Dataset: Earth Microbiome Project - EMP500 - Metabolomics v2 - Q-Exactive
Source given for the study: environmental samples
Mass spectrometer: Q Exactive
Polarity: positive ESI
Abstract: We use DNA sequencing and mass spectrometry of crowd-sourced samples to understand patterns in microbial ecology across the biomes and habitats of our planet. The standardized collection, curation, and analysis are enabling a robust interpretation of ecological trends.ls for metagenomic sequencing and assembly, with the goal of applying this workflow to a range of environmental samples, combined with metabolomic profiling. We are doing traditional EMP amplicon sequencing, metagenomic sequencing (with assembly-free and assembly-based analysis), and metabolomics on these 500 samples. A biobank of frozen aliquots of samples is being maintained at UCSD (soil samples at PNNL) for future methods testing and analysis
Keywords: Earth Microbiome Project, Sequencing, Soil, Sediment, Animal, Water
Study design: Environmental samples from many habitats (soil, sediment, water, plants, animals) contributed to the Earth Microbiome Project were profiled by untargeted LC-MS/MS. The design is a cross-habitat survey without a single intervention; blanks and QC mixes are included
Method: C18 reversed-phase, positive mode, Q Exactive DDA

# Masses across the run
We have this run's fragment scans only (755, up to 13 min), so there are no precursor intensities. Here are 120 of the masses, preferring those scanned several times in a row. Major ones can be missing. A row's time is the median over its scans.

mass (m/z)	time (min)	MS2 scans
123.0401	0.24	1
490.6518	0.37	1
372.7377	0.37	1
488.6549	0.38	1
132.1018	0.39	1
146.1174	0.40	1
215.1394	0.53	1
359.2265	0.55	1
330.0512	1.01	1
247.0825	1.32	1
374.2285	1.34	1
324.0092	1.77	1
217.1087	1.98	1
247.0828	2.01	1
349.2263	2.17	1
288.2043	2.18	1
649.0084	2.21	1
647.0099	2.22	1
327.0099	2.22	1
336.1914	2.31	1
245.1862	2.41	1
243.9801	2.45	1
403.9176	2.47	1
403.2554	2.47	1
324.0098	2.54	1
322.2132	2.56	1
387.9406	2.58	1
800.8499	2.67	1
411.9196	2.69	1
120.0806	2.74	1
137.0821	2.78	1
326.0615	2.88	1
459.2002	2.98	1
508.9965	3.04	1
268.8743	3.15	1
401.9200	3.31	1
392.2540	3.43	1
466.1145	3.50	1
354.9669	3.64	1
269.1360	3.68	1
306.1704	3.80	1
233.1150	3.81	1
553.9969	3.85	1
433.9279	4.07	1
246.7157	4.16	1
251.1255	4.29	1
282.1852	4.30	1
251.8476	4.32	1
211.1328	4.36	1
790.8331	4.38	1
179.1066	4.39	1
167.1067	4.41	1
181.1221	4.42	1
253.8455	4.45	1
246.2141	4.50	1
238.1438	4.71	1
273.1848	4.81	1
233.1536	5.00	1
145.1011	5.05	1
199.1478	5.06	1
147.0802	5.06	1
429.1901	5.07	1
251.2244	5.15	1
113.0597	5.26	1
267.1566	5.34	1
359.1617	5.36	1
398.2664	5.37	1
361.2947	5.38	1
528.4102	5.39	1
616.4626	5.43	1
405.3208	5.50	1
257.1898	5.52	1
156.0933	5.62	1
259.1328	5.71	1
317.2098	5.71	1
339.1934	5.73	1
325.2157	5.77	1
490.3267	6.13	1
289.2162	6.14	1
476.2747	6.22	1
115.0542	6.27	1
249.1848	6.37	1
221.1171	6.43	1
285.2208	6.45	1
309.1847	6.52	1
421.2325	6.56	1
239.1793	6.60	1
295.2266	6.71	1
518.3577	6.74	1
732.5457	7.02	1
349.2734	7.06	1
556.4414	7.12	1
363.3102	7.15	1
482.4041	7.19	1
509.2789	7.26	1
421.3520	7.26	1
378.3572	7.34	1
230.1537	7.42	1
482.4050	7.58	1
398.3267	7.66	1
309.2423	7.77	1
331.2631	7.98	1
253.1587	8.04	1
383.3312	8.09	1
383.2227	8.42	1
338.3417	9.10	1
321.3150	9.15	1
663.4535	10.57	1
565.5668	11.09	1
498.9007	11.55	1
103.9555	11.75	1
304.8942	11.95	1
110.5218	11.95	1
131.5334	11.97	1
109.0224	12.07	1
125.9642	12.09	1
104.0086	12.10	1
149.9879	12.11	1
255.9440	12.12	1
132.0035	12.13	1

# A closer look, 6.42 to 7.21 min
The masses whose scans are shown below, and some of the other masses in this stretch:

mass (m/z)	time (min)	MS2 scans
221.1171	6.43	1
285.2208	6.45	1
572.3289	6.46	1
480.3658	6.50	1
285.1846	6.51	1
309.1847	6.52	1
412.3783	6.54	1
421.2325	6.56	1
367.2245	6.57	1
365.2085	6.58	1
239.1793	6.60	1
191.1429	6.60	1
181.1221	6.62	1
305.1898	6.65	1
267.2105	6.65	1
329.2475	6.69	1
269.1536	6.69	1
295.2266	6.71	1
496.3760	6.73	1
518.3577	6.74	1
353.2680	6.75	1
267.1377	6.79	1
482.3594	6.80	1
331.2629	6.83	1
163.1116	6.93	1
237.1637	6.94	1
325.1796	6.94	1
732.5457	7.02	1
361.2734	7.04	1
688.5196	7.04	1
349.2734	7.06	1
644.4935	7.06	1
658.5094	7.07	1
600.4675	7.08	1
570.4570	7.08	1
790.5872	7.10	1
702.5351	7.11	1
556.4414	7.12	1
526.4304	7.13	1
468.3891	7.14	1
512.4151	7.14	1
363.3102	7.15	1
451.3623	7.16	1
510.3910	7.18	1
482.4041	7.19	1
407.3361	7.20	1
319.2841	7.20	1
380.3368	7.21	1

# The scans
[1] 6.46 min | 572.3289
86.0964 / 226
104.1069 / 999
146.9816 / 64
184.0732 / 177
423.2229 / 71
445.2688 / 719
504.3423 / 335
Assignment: Small ions: 104.1069 C5H14NO+, 86.0964 C5H12N+. Often a marker: 104.1069 (choline); isomers are possible. Formula: undetermined. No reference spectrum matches.

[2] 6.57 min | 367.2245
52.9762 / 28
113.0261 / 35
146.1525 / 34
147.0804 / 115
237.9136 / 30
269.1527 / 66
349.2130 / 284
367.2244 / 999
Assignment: C22H32NaO3+; most likely C22H32O3 as [M+Na]+. No structure assigned. This ion alone may not settle the call.
Annotated peaks: 147.0804 C10H11O+; 269.1527 C18H21O2+; 349.2130 C22H30NaO2+; 367.2244 precursor

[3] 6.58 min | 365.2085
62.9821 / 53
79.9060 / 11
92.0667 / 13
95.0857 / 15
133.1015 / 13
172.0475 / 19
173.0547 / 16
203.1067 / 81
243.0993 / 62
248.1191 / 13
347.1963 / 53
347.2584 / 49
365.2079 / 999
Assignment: Ion formula probably C22H30NaO3+. This ion alone may not settle the call.

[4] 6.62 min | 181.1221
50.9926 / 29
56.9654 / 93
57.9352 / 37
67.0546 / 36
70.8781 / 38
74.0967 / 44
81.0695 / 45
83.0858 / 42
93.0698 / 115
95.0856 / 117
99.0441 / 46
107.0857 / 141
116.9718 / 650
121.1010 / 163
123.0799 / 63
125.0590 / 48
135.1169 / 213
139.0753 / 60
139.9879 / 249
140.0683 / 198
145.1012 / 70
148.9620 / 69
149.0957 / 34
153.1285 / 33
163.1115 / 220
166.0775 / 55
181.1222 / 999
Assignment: Composition C11H17O2+; not identified further.

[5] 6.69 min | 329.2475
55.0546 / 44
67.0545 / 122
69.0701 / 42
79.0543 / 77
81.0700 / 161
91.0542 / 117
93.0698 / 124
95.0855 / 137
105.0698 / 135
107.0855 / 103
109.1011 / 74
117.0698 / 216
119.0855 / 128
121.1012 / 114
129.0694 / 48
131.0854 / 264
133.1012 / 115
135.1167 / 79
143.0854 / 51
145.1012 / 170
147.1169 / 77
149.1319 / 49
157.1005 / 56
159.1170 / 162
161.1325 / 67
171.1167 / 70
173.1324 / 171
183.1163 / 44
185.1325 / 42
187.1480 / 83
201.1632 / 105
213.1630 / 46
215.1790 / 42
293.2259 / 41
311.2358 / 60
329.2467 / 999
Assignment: Probably FA 22:5;O, C22H34O3, as [M+H-H2O]+.
Annotated peaks: 55.0546 C4H7+; 67.0545 C5H7+; 69.0701 C5H9+; 79.0543 C6H7+; 81.0700 C6H9+; 91.0542 C7H7+; 93.0698 C7H9+; 95.0855 C7H11+; 105.0698 C8H9+; 107.0855 C8H11+; 109.1011 C8H13+; 117.0698 C9H9+; 119.0855 C9H11+; 121.1012 C9H13+; 129.0694 C10H9+; 131.0854 C10H11+; 133.1012 C10H13+; 135.1167 C10H15+; 143.0854 C11H11+; 145.1012 C11H13+; 147.1169 C11H15+; 149.1319 C11H17+; 157.1005 C12H13+; 159.1170 C12H15+; 161.1325 C12H17+; 171.1167 C13H15+; 173.1324 C13H17+; 183.1163 C14H15+; 185.1325 C14H17+; 187.1480 C14H19+; 201.1632 C15H21+; 213.1630 C16H21+; 215.1790 C16H23+; 293.2259 C22H29+; 329.2467 precursor

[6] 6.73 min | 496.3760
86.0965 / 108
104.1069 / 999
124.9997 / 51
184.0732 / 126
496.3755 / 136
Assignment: Probably LPC O-17:0, C25H54NO6P, as [M+H]+.
Annotated peaks: 86.0965 C5H12N+; 104.1069 C5H14NO+; 124.9997 C2H6O4P+; 184.0732 C5H15NO4P+; 496.3755 precursor

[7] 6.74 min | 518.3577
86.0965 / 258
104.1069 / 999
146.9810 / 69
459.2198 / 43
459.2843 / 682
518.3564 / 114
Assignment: Elutes with scan 6, and the two masses fit one molecule, C25H54NO6P, as [M+H]+ there and [M+Na]+ here. Probably LPC O-17:0, C25H54NO6P, as [M+Na]+.
Annotated peaks: 86.0965 C5H12N+; 104.1069 C5H14NO+; 146.9810 C2H5NaO4P+; 459.2843 C22H45NaO6P+; 518.3564 precursor

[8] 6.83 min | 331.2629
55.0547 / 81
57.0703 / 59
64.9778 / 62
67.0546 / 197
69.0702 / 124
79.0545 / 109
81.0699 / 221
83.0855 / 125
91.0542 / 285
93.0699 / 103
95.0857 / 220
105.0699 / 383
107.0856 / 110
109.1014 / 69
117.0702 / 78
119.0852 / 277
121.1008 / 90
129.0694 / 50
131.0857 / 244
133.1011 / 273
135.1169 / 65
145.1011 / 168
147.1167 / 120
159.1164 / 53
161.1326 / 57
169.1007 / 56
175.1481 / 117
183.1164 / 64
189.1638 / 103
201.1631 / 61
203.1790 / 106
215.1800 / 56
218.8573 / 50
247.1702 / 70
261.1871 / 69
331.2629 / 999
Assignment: C22H35O2+; most likely C22H34O2 as [M+H]+. No structure assigned. Class: Fatty Acyls.
Annotated peaks: 55.0547 C4H7+; 57.0703 C4H9+; 67.0546 C5H7+; 69.0702 C5H9+; 79.0545 C6H7+; 81.0699 C6H9+; 83.0855 C6H11+; 91.0542 C7H7+; 93.0699 C7H9+; 95.0857 C7H11+; 105.0699 C8H9+; 107.0856 C8H11+; 109.1014 C8H13+; 117.0702 C9H9+; 119.0852 C9H11+; 121.1008 C9H13+; 129.0694 C10H9+; 131.0857 C10H11+; 133.1011 C10H13+; 135.1169 C10H15+; 145.1011 C11H13+; 147.1167 C11H15+; 159.1164 C12H15+; 161.1326 C12H17+; 169.1007 C13H13+; 175.1481 C13H19+; 189.1638 C14H21+; 201.1631 C15H21+; 203.1790 C15H23+; 215.1800 C16H23+; 247.1702 C16H23O2+; 331.2629 precursor

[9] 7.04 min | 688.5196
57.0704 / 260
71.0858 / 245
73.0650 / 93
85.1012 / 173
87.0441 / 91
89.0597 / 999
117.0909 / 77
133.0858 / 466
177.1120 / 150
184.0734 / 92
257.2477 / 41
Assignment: [M+NH4]+ of C34H70O12; a weak lead is CCCCCCCCCCCCOCCOCCOCCOCCOCCOCCOCCOCCOCCOCCOCCO or something close to it. Class: Organooxygen compounds.
Annotated peaks: 57.0704 C4H9+; 71.0858 C5H11+; 73.0650 C4H9O+; 85.1012 C6H13+; 87.0441 C4H7O2+; 89.0597 C4H9O2+; 117.0909 C6H13O2+; 133.0858 C6H13O3+; 177.1120 C8H17O4+; 257.2477 C16H33O2+

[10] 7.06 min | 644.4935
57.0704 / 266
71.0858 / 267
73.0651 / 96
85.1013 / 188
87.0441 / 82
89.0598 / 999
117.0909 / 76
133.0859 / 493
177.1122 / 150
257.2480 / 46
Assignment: [M+NH4]+ of C32H66O11; a weak lead is CCCCCCCCCCCCOCCOCCOCCOCCOCCOCCOCCOCCOCCOCCO or something close to it.
Annotated peaks: 57.0704 C4H9+; 71.0858 C5H11+; 73.0651 C4H9O+; 85.1013 C6H13+; 87.0441 C4H7O2+; 89.0598 C4H9O2+; 117.0909 C6H13O2+; 133.0859 C6H13O3+; 177.1122 C8H17O4+; 257.2480 C16H33O2+

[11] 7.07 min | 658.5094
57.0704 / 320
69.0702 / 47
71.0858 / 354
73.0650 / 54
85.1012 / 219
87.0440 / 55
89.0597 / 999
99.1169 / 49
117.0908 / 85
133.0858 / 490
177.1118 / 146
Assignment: [M+NH4]+ of C33H68O11; a weak lead is C13-Alcohol-10-ethoxylate, CCCCCCCCCCCCCOCCOCCOCCOCCOCCOCCOCCOCCOCCOCCO or something close to it. Class: Organooxygen compounds.
Ranked candidates for C33H68O11 [M+NH4]+: C13-Alcohol-10-ethoxylate, CCCCCCCCCCCCCOCCOCCOCCOCCOCCOCCOCCOCCOCCOCCO, p=38%; CC(C)CCCCCCCCCCOCCOCCOCCOCCOCCOCCOCCOCCOCCOCCO, p=4%; something else, p=58%
Annotated peaks: 57.0704 C4H9+; 69.0702 C5H9+; 71.0858 C5H11+; 73.0650 C4H9O+; 85.1012 C6H13+; 87.0440 C4H7O2+; 89.0597 C4H9O2+; 99.1169 C7H15+; 117.0908 C6H13O2+; 133.0858 C6H13O3+; 177.1118 C8H17O4+

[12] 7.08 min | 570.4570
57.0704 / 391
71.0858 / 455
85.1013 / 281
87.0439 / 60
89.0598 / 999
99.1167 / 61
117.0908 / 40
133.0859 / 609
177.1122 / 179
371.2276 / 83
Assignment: [M+NH4]+ of C29H60O9; a weak lead is CCCCCCCCCCCCCOCCOCCOCCOCCOCCOCCOCCOCCO or something close to it. Class: Organooxygen compounds.
Ranked candidates for C29H60O9 [M+NH4]+: CCCCCCCCCCCCCOCCOCCOCCOCCOCCOCCOCCOCCO, p=41%; CC(C)CCCCCCCCCCOCCOCCOCCOCCOCCOCCOCCOCCO, p=10%; something else, p=49%
Annotated peaks: 57.0704 C4H9+; 71.0858 C5H11+; 85.1013 C6H13+; 87.0439 C4H7O2+; 89.0598 C4H9O2+; 99.1167 C7H15+; 117.0908 C6H13O2+; 133.0859 C6H13O3+; 177.1122 C8H17O4+; 371.2276 C16H35O9+

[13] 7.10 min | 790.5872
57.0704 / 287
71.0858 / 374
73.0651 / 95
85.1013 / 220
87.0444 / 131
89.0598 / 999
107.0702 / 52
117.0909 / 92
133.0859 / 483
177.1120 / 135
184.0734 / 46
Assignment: C39H84NO14+; most likely C39H80O14 as [M+NH4]+. No structure assigned. Class: Organooxygen compounds.
Ranked candidates for C39H80O14 [M+NH4]+: CCCCCCCCCCCCCOCCOCCOCCOCCOCCOCCOCCOCCOCCOCCOCCOCCOCCO, p=26%; CC(C)CCCCCCCCCCOCCOCCOCCOCCOCCOCCOCCOCCOCCOCCOCCOCCOCCO, p=5%; something else, p=69%
Annotated peaks: 57.0704 C4H9+; 71.0858 C5H11+; 73.0651 C4H9O+; 85.1013 C6H13+; 87.0444 C4H7O2+; 89.0598 C4H9O2+; 107.0702 C4H11O3+; 117.0909 C6H13O2+; 133.0859 C6H13O3+; 177.1120 C8H17O4+

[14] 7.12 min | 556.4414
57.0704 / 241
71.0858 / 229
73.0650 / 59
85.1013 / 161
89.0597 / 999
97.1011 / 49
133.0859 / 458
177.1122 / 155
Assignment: [M+NH4]+ of C28H58O9; probably Octaethylene glycol monododecyl ether, CCCCCCCCCCCCOCCOCCOCCOCCOCCOCCOCCOCCO or a near isomer. Class: Organooxygen compounds.
Annotated peaks: 57.0704 C4H9+; 71.0858 C5H11+; 73.0650 C4H9O+; 85.1013 C6H13+; 89.0597 C4H9O2+; 97.1011 C7H13+; 133.0859 C6H13O3+; 177.1122 C8H17O4+

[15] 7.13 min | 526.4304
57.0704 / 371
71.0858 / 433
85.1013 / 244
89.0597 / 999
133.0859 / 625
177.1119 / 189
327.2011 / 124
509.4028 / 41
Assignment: [M+NH4]+ of C27H56O8; a weak lead is CCCCCCCCCCCCCOCCOCCOCCOCCOCCOCCOCCO or something close to it.
Annotated peaks: 57.0704 C4H9+; 71.0858 C5H11+; 85.1013 C6H13+; 327.2011 C14H31O8+

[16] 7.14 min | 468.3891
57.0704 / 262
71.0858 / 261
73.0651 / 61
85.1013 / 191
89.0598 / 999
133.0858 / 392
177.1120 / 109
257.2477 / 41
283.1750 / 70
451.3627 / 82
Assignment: [M+NH4]+ of C24H50O7; a weak lead is Hexaethylene glycol monododecyl ether, CCCCCCCCCCCCOCCOCCOCCOCCOCCOCCO or something close to it.
Annotated peaks: 57.0704 C4H9+; 71.0858 C5H11+; 73.0651 C4H9O+; 85.1013 C6H13+; 257.2477 C16H33O2+; 283.1750 C12H27O7+; 451.3627 C24H51O7+

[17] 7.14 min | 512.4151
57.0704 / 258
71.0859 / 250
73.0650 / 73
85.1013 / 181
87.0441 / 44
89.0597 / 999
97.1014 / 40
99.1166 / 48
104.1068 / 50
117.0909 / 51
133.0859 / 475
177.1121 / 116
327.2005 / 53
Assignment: [M+NH4]+ of C26H54O8; a weak lead is Dodecylheptaglycol, CCCCCCCCCCCCOCCOCCOCCOCCOCCOCCOCCO or something close to it. Class: Organooxygen compounds.
Annotated peaks: 57.0704 C4H9+; 71.0859 C5H11+; 73.0650 C4H9O+; 85.1013 C6H13+; 87.0441 C4H7O2+; 89.0597 C4H9O2+; 97.1014 C7H13+; 99.1166 C7H15+; 117.0909 C6H13O2+; 133.0859 C6H13O3+; 177.1121 C8H17O4+; 327.2005 C14H31O8+

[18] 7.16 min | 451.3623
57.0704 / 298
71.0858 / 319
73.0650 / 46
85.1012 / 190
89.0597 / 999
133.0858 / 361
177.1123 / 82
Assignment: Elutes with scan 16, and the two masses fit one molecule, C24H50O7, as [M+NH4]+ there and [M+H]+ here. [M+H]+ of C24H50O7; a weak lead is Hexaethylene glycol monododecyl ether, CCCCCCCCCCCCOCCOCCOCCOCCOCCOCCO or something close to it. Class: Organooxygen compounds.
Annotated peaks: 57.0704 C4H9+; 71.0858 C5H11+; 73.0650 C4H9O+; 85.1012 C6H13+

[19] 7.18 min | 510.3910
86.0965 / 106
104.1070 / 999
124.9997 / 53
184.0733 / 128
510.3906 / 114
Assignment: C26H57NO6P+; most likely C26H56NO6P as [M+H]+. No structure assigned. Class: Glycerophospholipids.
Annotated peaks: 86.0965 C5H12N+; 104.1070 C5H14NO+; 124.9997 C2H6O4P+; 184.0733 C5H15NO4P+; 510.3906 precursor

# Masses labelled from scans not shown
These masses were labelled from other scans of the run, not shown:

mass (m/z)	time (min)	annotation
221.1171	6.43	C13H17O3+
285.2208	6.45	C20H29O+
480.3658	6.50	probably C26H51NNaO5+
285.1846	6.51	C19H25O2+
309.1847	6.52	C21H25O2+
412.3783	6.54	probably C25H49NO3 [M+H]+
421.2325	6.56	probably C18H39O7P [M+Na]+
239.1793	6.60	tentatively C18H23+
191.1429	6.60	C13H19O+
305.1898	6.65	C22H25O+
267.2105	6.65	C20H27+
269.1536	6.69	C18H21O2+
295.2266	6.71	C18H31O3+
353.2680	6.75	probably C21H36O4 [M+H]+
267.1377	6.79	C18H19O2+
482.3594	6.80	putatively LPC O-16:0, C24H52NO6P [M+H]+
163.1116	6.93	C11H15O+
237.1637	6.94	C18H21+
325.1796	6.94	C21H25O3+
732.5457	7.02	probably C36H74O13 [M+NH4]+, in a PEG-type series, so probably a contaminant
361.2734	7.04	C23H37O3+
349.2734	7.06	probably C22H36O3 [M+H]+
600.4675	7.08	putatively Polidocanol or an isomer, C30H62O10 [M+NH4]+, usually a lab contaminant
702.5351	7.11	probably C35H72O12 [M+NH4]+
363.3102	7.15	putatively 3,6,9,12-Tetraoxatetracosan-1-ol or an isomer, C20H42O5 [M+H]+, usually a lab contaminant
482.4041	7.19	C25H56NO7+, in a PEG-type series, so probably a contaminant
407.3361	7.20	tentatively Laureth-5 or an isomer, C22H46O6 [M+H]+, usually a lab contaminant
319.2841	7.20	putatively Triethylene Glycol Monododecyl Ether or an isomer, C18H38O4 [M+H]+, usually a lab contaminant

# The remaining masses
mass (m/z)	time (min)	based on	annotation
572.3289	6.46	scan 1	unassigned
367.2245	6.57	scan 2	probably C22H32O3 [M+Na]+
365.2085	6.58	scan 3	tentatively C22H30NaO3+
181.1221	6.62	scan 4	probably C11H17O2+
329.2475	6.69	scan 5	likely FA 22:5;O, C22H34O3 [M+H-H2O]+
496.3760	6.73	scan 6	likely LPC O-17:0, C25H54NO6P [M+H]+
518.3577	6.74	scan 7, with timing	probably [M+Na]+ of the molecule that gives 496.3760 (likely LPC O-17:0)
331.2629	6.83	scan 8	probably C22H34O2 [M+H]+
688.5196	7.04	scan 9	tentatively CCCCCCCCCCCCOCCOCCOCCOCCOCCOCCOCCOCCOCCOCCOCCO or an isomer, C34H70O12 [M+NH4]+, usually a lab contaminant
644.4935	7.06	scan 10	tentatively CCCCCCCCCCCCOCCOCCOCCOCCOCCOCCOCCOCCOCCOCCO or an isomer, C32H66O11 [M+NH4]+, usually a lab contaminant
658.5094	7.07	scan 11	tentatively C13-Alcohol-10-ethoxylate or an isomer, C33H68O11 [M+NH4]+, usually a lab contaminant
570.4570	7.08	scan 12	tentatively CCCCCCCCCCCCCOCCOCCOCCOCCOCCOCCOCCOCCO or an isomer, C29H60O9 [M+NH4]+, usually a lab contaminant
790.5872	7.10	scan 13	probably C39H80O14 [M+NH4]+
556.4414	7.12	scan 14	likely Octaethylene glycol monododecyl ether or an isomer, C28H58O9 [M+NH4]+, usually a lab contaminant
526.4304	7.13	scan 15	tentatively CCCCCCCCCCCCCOCCOCCOCCOCCOCCOCCOCCO or an isomer, C27H56O8 [M+NH4]+, usually a lab contaminant
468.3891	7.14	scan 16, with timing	probably [M+NH4]+ of the molecule that gives 451.3623 (tentatively Hexaethylene glycol monododecyl ether or an isomer), usually a lab contaminant
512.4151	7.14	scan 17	tentatively Dodecylheptaglycol or an isomer, C26H54O8 [M+NH4]+, usually a lab contaminant
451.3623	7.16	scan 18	tentatively Hexaethylene glycol monododecyl ether or an isomer, C24H50O7 [M+H]+, usually a lab contaminant
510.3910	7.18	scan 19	probably C26H56NO6P [M+H]+
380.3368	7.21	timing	probably [M+NH4]+ of the molecule that gives 363.3102 (putatively 3,6,9,12-Tetraoxatetracosan-1-ol or an isomer), usually a lab contaminant

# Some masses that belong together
- At 6.73 min, 2 masses probably come from one molecule, likely LPC O-17:0 (C25H54NO6P): 496.3760 [M+H]+ and 518.3577 [M+Na]+.
- At 7.15 min, 2 masses probably come from one molecule, putatively 3,6,9,12-Tetraoxatetracosan-1-ol or an isomer (C20H42O5), usually a lab contaminant: 363.3102 [M+H]+ and 380.3368 [M+NH4]+.
- At 7.16 min, 2 masses probably come from one molecule, tentatively Hexaethylene glycol monododecyl ether or an isomer (C24H50O7), usually a lab contaminant: 451.3623 [M+H]+ and 468.3891 [M+NH4]+.